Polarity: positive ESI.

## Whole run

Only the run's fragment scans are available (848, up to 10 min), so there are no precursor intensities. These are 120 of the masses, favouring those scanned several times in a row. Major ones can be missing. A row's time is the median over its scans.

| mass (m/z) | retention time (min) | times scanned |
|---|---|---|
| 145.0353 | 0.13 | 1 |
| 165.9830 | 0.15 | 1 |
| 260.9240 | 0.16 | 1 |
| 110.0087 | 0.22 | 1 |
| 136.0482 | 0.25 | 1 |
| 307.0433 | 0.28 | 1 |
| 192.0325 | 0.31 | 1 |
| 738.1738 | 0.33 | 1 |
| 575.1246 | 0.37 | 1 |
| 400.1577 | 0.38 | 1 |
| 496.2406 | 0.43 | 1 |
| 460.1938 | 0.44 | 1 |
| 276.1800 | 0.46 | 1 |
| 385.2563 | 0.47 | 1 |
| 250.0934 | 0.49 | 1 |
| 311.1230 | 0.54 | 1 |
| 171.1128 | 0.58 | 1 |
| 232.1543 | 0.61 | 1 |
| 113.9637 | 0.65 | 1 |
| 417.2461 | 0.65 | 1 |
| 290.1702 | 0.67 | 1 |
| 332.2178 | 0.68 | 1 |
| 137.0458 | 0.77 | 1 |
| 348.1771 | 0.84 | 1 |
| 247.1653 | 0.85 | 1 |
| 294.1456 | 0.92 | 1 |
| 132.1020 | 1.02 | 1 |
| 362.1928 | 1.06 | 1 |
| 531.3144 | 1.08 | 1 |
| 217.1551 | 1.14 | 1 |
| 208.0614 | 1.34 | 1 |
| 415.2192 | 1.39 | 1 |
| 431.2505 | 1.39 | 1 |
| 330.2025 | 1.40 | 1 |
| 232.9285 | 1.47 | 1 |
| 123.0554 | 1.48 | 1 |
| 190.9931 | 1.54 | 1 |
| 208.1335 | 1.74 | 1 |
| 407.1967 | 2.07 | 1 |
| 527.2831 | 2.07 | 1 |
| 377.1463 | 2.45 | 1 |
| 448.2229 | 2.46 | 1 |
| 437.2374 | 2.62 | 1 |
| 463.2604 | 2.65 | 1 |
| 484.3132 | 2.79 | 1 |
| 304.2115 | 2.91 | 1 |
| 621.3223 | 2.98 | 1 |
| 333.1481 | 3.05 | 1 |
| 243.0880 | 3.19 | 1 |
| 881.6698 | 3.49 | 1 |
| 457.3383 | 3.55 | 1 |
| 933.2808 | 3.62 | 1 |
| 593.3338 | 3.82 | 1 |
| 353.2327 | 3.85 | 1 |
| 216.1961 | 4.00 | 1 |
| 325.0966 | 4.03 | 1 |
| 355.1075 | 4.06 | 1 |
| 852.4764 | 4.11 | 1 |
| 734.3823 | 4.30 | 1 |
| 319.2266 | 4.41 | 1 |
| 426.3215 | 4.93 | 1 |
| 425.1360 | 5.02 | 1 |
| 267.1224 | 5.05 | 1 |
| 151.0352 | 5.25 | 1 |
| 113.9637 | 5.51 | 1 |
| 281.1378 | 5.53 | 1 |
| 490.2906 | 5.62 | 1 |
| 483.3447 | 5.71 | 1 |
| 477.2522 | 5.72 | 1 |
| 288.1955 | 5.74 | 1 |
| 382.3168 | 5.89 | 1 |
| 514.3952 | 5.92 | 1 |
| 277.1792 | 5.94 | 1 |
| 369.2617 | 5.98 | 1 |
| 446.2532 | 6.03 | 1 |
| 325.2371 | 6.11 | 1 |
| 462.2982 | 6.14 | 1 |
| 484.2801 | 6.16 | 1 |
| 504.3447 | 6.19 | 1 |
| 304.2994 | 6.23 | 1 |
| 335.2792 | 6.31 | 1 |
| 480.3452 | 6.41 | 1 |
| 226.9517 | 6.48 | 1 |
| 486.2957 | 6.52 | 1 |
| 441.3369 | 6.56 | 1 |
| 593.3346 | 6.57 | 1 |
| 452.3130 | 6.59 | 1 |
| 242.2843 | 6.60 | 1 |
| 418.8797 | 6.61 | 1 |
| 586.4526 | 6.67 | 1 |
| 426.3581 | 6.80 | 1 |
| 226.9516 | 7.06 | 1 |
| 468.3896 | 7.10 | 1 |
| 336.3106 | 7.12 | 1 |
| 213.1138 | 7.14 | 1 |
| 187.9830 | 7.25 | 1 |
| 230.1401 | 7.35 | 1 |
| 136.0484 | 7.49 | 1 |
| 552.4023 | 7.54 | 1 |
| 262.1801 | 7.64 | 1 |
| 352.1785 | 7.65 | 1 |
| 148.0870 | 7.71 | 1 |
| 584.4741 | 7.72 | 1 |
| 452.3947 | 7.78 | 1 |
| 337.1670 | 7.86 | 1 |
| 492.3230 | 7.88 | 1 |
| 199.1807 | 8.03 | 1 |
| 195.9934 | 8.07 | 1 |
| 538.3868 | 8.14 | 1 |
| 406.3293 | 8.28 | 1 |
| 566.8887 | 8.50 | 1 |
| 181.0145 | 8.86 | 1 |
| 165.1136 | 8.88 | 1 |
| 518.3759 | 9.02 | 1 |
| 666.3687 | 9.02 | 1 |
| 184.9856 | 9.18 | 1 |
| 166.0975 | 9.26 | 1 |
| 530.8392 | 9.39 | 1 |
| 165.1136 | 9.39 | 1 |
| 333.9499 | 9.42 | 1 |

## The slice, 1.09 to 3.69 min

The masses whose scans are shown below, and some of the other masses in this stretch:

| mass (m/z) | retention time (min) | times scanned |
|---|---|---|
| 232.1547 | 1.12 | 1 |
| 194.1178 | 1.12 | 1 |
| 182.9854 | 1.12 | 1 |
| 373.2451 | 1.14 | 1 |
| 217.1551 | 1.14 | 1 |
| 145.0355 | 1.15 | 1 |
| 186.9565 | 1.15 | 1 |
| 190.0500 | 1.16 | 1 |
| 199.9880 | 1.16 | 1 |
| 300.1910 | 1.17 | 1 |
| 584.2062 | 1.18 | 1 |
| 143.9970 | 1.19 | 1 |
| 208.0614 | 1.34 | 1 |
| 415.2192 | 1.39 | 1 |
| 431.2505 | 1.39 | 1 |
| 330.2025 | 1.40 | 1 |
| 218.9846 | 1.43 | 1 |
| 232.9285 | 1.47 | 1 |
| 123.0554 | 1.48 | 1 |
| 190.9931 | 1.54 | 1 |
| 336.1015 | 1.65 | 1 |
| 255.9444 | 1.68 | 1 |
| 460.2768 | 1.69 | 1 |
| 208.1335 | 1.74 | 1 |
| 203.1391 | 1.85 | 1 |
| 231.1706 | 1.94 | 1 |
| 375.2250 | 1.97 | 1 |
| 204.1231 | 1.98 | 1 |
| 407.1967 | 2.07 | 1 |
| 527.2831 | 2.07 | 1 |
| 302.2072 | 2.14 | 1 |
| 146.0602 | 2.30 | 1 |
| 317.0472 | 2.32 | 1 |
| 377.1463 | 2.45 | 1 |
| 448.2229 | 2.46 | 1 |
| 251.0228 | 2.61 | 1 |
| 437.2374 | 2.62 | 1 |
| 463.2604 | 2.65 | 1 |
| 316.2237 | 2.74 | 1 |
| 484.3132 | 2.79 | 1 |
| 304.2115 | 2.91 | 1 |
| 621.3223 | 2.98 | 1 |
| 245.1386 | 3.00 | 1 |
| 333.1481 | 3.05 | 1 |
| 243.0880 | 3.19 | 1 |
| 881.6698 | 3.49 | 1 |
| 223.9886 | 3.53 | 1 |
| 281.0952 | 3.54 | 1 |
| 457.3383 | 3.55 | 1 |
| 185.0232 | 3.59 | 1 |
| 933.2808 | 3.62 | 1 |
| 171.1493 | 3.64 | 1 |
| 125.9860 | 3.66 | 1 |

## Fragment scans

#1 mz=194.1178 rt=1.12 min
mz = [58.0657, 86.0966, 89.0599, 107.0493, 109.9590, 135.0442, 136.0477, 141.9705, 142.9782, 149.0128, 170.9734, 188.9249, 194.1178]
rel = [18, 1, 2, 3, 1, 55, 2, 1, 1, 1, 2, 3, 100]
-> Tentatively (4-carboxyphenyl)methyl-trimethylazanium, C[N+](C)(C)Cc1ccc(C(=O)O)cc1 (C11H16NO2, [M]+). (p = 0.57).
Peak formulas, by exact mass:
- m/z 58.0657 C3H8N+
- m/z 107.0493 C7H7O+ (loss of C4H9NO)
- m/z 135.0442 C8H7O2+ (loss of C3H9N)
- m/z 194.1178 C11H16NO2+ (precursor)
Structure candidates for C11H16NO2 [M]+, most likely first:
- (4-carboxyphenyl)methyl-trimethylazanium, C[N+](C)(C)Cc1ccc(C(=O)O)cc1: 57%
- (3-carboxyphenyl)methyl-trimethylazanium, C[N+](C)(C)Cc1cccc(C(=O)O)c1: 6%
- none of these: 37%

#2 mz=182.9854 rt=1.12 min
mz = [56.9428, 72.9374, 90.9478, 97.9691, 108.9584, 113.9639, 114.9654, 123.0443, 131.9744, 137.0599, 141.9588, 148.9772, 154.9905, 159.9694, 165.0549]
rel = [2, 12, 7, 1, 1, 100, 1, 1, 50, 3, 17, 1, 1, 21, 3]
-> Reads as inorganic or metal-containing ion. (p = 0.80)

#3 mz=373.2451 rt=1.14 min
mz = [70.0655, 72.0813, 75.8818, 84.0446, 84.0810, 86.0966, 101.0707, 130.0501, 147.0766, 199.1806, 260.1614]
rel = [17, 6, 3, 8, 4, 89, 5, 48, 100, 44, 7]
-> C17H33N4O5+; most likely C17H32N4O5 as [M+H]+. No structure assigned. (p = 0.99). Likely class: Polypeptides.
Peak formulas, by exact mass:
- m/z 70.0655 C4H8N+
- m/z 72.0813 C4H10N+
- m/z 84.0446 C4H6NO+
- m/z 84.0810 C5H10N+
- m/z 86.0966 C5H12N+
- m/z 101.0707 C4H9N2O+
- m/z 130.0501 C5H8NO3+
- m/z 147.0766 C5H11N2O3+
- m/z 199.1806 C11H23N2O+
- m/z 260.1614 C11H22N3O4+
Structure candidates for C17H32N4O5 [M+H]+, most likely first:
- Leu-Leu-Gln, CC(C)CC(N)C(=O)NC(CC(C)C)C(=O)NC(CCC(N)=O)C(=O)O: 12%
- Ile-Ile-Gln, CCC(C)C(N)C(=O)NC(C(=O)NC(CCC(N)=O)C(=O)O)C(C)CC: 9%
- Leu-Ile-Gln, CCC(C)C(NC(=O)C(N)CC(C)C)C(=O)NC(CCC(N)=O)C(=O)O: 8%
- Ile-Leu-Gln, CCC(C)C(N)C(=O)NC(CC(C)C)C(=O)NC(CCC(N)=O)C(=O)O: 7%
- none of these: 64%

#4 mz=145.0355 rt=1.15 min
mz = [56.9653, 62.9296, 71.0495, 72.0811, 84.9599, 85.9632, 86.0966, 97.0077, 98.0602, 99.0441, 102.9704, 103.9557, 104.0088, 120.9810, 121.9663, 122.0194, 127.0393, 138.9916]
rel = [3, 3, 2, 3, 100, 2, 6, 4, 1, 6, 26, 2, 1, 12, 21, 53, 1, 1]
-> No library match. No confident formula. By mass alone: 99.0441 C5H7O2+.

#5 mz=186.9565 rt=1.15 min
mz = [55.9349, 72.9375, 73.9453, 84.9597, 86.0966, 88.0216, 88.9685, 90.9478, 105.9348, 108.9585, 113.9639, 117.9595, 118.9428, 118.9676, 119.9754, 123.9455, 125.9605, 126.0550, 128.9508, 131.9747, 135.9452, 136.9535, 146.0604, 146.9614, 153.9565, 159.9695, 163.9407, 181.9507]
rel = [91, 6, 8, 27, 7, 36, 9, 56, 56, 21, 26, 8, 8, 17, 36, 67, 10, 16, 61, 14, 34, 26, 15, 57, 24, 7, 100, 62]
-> Reads as inorganic or metal-containing ion. (p = 0.80)

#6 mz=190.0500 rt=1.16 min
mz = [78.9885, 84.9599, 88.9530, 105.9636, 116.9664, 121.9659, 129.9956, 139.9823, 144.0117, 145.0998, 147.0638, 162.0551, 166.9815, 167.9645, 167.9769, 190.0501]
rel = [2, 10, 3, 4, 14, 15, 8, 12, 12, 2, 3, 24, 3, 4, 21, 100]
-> Likely Kynurenic acid, O=C(O)c1cc(=O)c2ccccc2[nH]1 (C10H7NO3, [M+H]+).

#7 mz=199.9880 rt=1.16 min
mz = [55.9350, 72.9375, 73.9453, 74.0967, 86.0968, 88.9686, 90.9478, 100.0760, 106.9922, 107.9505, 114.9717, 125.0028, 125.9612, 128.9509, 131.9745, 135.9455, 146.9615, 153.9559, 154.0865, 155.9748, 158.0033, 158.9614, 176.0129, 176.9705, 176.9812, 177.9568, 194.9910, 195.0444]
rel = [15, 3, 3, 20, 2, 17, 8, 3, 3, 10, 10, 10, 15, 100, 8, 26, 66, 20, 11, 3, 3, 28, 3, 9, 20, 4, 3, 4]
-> Reads as inorganic or metal-containing ion. (p = 0.80)

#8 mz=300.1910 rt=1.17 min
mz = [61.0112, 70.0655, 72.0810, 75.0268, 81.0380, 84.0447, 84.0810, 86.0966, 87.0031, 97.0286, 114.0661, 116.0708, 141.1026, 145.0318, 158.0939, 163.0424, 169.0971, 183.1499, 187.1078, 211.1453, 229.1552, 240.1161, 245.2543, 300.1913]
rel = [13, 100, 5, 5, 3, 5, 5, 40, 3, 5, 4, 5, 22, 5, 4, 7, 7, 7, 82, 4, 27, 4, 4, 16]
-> Tentatively Ala-Pro-Ile, CCC(C)C(NC(=O)C1CCCN1C(=O)C(C)N)C(=O)O or a related isomer (C14H25N3O4, [M+H]+). (p = 0.51).
Peak formulas, by exact mass:
- m/z 70.0655 C4H8N+
- m/z 72.0810 C4H10N+
- m/z 84.0447 C4H6NO+
- m/z 84.0810 C5H10N+
- m/z 86.0966 C5H12N+
- m/z 97.0286 C5H5O2+
- m/z 116.0708 C5H10NO2+
- m/z 141.1026 C7H13N2O+
- m/z 169.0971 C8H13N2O2+
- m/z 183.1499 C10H19N2O+
- m/z 187.1078 C8H15N2O3+
- m/z 229.1552 C11H21N2O3+ (loss of C3H5NO)
- m/z 300.1913 C14H26N3O4+ (precursor)

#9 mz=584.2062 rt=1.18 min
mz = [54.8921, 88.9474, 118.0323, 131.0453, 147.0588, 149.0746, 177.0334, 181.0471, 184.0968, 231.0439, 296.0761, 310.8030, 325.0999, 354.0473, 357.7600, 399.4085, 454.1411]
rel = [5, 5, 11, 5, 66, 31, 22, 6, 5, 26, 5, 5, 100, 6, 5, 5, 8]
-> C21H38N5O10S2+; most likely C21H37N5O10S2 as [M+H]+. No structure assigned. (p = 0.86).
Peak formulas, by exact mass:
- m/z 118.0323 C4H8NOS+
- m/z 131.0453 C4H7N2O3+
- m/z 147.0588 C5H11N2OS+
- m/z 149.0746 C5H13N2OS+
- m/z 181.0471 C5H13N2OS2+
- m/z 184.0968 C9H14NO3+
- m/z 296.0761 C13H14NO7+
Structure candidates for C21H37N5O10S2 [M+H]+, most likely first:
- CC(C)(CO)C(O)C(=O)NCCC(=O)NCCSSCC(NC(=O)CCC(N)C(=O)O)C(=O)NCC(=O)O (in silico): 23%
- none of these: 77%

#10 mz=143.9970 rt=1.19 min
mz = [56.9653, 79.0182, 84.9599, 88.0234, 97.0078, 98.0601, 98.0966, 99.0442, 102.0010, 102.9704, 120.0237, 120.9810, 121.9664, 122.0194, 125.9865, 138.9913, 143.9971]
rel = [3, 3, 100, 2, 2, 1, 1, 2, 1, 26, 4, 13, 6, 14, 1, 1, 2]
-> Reads as inorganic or metal-containing ion. (p = 0.80)

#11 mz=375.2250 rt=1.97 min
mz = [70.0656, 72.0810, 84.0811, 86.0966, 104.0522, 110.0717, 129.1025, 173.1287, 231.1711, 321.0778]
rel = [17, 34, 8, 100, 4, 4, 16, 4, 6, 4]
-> C16H31N4O6+; most likely C16H30N4O6 as [M+H]+. No structure assigned. (p = 0.85).
Peak formulas, by exact mass:
- m/z 70.0656 C4H8N+
- m/z 72.0810 C4H10N+
- m/z 84.0811 C5H10N+
- m/z 86.0966 C5H12N+
- m/z 129.1025 C6H13N2O+
- m/z 173.1287 C8H17N2O2+
- m/z 231.1711 C11H23N2O3+

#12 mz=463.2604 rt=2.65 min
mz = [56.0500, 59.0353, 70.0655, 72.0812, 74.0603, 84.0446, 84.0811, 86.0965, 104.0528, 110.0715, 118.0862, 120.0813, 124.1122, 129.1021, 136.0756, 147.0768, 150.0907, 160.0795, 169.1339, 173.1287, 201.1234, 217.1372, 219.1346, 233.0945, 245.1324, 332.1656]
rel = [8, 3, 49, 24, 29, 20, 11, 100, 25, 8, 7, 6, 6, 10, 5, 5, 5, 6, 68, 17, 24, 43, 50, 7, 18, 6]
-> C20H39N4O6S+; most likely C20H38N4O6S as [M+H]+. No structure assigned. (p = 0.87). Likely class: Carboxylic acids and derivatives.
Peak formulas, by exact mass:
- m/z 56.0500 C3H6N+
- m/z 70.0655 C4H8N+
- m/z 72.0812 C4H10N+
- m/z 74.0603 C3H8NO+
- m/z 84.0446 C4H6NO+
- m/z 84.0811 C5H10N+
- m/z 86.0965 C5H12N+
- m/z 104.0528 C4H10NS+
- m/z 110.0715 C5H8N3+
- m/z 118.0862 C5H12NO2+
- m/z 120.0813 C8H10N+
- m/z 124.1122 C8H14N+
- m/z 129.1021 C6H13N2O+
- m/z 136.0756 C8H10NO+
- m/z 147.0768 C5H11N2O3+
- m/z 150.0907 C9H12NO+
- m/z 160.0795 C7H14NOS+
- m/z 169.1339 C9H17N2O+
- m/z 173.1287 C8H17N2O2+
- m/z 201.1234 C9H17N2O3+
- m/z 217.1372 C10H21N2OS+
- m/z 219.1346 C9H19N2O4+
Structure candidates for C20H38N4O6S [M+H]+, most likely first:
- CCC(C)C(N)C(=O)NC(CCSC)C(=O)NC(C(=O)NC(C(=O)O)C(C)C)C(C)O (in silico): 9%
- CSCCC(NC(=O)C(N)CC(C)C)C(=O)NC(C(=O)NC(C(=O)O)C(C)C)C(C)O (in silico): 3%
- none of these: 88%

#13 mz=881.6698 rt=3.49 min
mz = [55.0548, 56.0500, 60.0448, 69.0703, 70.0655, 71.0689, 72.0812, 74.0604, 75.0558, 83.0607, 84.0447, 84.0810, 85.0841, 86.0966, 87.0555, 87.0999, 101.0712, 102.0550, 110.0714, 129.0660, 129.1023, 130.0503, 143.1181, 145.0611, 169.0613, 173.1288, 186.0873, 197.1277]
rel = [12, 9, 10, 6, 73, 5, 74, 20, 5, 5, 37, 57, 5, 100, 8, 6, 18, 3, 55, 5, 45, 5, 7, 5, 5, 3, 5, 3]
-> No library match. No confident formula. By mass alone: 143.1181 C7H15N2O+, 129.1023 C6H13N2O+, 110.0714 C5H8N3+, 101.0712 C4H9N2O+, 87.0555 C3H7N2O+, 86.0966 C5H12N+, 84.0810 C5H10N+, 84.0447 C4H6NO+, 83.0607 C4H7N2+, 74.0604 C3H8NO+, 72.0812 C4H10N+, 70.0655 C4H8N+, 69.0703 C5H9+, 60.0448 C2H6NO+, 56.0500 C3H6N+, 55.0548 C4H7+. Often a marker: 110.0714 (histidine immonium), 86.0966 (leucine or isoleucine immonium), 84.0810 (lysine or pipecolate immonium); isomers are possible.

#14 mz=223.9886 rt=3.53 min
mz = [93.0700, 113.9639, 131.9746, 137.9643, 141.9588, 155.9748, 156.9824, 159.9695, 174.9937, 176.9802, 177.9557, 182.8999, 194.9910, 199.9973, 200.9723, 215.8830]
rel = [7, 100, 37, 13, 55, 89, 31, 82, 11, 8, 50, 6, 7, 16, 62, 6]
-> Reads as inorganic or metal-containing ion. (p = 0.80)

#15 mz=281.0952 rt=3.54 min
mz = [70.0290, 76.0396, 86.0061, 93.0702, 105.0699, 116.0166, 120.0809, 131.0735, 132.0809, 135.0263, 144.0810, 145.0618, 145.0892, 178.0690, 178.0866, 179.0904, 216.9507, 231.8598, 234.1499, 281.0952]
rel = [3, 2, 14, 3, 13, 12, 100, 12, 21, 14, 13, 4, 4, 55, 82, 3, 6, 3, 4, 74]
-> Ion formula probably C13H17N2O3S+. The call may need more than this one scan. (p = 0.54).
Peak formulas, by exact mass:
- m/z 86.0061 C3H4NS+
- m/z 105.0699 C8H9+
- m/z 116.0166 C4H6NOS+
- m/z 120.0809 C8H10N+
- m/z 131.0735 C9H9N+•
- m/z 132.0809 C9H10N+
- m/z 135.0263 C8H7S+
- m/z 144.0810 C10H10N+
- m/z 145.0618 C5H9N2O3+
- m/z 178.0690 C10H12NS+
- m/z 178.0866 C10H12NO2+
- m/z 281.0952 C13H17N2O3S+ (precursor)

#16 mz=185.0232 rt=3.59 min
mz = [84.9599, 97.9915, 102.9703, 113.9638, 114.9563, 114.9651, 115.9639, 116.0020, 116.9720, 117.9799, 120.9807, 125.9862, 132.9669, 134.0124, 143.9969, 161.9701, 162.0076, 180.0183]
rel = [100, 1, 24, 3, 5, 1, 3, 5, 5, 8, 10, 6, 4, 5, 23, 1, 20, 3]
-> Reads as calcium adduct ion (CaC5H9N2O3+). (p = 0.93)

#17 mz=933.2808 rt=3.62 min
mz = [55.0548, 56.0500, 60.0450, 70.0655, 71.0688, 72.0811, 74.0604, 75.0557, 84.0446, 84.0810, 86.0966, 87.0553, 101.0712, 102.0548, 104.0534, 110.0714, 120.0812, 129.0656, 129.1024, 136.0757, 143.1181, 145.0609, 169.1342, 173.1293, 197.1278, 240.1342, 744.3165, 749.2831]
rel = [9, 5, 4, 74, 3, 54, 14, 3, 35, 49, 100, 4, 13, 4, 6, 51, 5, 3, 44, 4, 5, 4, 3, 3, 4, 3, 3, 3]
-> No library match. No confident formula. By mass alone: 129.1024 C6H13N2O+, 120.0812 C8H10N+, 110.0714 C5H8N3+, 101.0712 C4H9N2O+, 86.0966 C5H12N+, 84.0810 C5H10N+, 84.0446 C4H6NO+, 74.0604 C3H8NO+, 72.0811 C4H10N+, 70.0655 C4H8N+, 55.0548 C4H7+. Often a marker: 110.0714 (histidine immonium), 86.0966 (leucine or isoleucine immonium), 84.0810 (lysine or pipecolate immonium); isomers are possible.

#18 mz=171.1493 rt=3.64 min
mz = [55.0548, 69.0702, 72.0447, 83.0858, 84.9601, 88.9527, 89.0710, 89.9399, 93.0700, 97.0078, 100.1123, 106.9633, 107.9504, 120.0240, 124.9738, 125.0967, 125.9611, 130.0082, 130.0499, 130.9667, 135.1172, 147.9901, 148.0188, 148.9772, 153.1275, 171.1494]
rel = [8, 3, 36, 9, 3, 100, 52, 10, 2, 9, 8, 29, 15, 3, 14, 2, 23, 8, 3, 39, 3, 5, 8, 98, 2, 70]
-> The ion is C9H19N2O+. This scan alone may not settle the call. Some main peaks are unassigned, so the spectrum may be mixed.

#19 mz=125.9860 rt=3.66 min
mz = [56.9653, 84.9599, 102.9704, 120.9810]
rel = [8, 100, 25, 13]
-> Reads as calcium adduct ion (CaC3H4NO2+). (p = 0.65)

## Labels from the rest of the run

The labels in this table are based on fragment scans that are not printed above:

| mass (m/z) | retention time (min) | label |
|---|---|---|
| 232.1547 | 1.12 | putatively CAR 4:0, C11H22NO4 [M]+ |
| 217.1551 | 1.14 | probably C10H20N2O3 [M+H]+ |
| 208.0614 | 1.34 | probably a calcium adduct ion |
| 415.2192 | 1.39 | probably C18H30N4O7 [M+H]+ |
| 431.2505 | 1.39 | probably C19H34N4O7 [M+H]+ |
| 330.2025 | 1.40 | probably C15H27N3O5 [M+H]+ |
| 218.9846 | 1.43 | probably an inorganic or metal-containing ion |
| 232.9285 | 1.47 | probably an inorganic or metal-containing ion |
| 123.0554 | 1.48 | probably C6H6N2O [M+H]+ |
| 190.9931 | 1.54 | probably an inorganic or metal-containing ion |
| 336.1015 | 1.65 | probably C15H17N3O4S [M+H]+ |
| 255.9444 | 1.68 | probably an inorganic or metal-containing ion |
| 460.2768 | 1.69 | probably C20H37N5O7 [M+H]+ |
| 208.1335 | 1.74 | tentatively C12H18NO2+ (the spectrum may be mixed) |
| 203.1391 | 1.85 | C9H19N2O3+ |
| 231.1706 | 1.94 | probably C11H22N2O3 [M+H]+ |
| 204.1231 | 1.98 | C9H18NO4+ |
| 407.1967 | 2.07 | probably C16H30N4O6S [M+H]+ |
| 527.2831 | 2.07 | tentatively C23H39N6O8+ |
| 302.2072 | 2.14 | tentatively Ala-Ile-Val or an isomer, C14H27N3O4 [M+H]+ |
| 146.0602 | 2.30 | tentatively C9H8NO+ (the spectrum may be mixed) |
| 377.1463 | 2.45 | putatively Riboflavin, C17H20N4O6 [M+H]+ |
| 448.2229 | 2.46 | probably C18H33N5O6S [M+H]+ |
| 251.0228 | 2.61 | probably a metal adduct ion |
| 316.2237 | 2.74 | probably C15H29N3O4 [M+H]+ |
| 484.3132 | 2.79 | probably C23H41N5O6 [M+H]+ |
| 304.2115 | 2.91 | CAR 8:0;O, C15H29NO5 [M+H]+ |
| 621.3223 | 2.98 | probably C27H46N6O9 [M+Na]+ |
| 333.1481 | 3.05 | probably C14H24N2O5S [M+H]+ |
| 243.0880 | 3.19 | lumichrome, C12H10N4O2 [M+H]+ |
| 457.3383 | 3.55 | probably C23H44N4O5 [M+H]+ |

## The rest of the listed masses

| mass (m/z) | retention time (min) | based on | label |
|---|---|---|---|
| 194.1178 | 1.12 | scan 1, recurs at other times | tentatively (4-carboxyphenyl)methyl-trimethylazanium, C11H16NO2 [M]+, usually a lab contaminant (perhaps background, or a peak's tail) |
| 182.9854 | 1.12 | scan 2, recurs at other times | probably an inorganic or metal-containing ion (perhaps background, or a peak's tail) |
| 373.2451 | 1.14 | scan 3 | probably C17H32N4O5 [M+H]+ |
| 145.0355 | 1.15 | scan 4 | unknown |
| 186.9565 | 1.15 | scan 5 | probably an inorganic or metal-containing ion |
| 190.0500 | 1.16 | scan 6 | likely Kynurenic acid, C10H7NO3 [M+H]+ |
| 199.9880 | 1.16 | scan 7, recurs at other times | probably an inorganic or metal-containing ion (perhaps background, or a peak's tail) |
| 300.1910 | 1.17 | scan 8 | tentatively Ala-Pro-Ile or an isomer, C14H25N3O4 [M+H]+ |
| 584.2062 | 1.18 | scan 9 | probably C21H37N5O10S2 [M+H]+ |
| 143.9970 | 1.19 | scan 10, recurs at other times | probably an inorganic or metal-containing ion (perhaps background, or a peak's tail) |
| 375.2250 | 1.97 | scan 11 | probably C16H30N4O6 [M+H]+ |
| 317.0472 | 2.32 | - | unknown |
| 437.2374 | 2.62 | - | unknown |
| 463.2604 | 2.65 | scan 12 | probably C20H38N4O6S [M+H]+ |
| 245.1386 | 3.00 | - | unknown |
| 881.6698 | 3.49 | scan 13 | unknown |
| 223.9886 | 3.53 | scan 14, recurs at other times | probably an inorganic or metal-containing ion (perhaps background, or a peak's tail) |
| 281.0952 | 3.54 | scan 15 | tentatively C13H17N2O3S+ |
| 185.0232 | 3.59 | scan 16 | probably a calcium adduct ion |
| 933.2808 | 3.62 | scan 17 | unknown |
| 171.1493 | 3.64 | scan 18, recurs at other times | probably C9H19N2O+ (the spectrum may be mixed) (perhaps background, or a peak's tail) |
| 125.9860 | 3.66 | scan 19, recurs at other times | probably a calcium adduct ion (perhaps background, or a peak's tail) |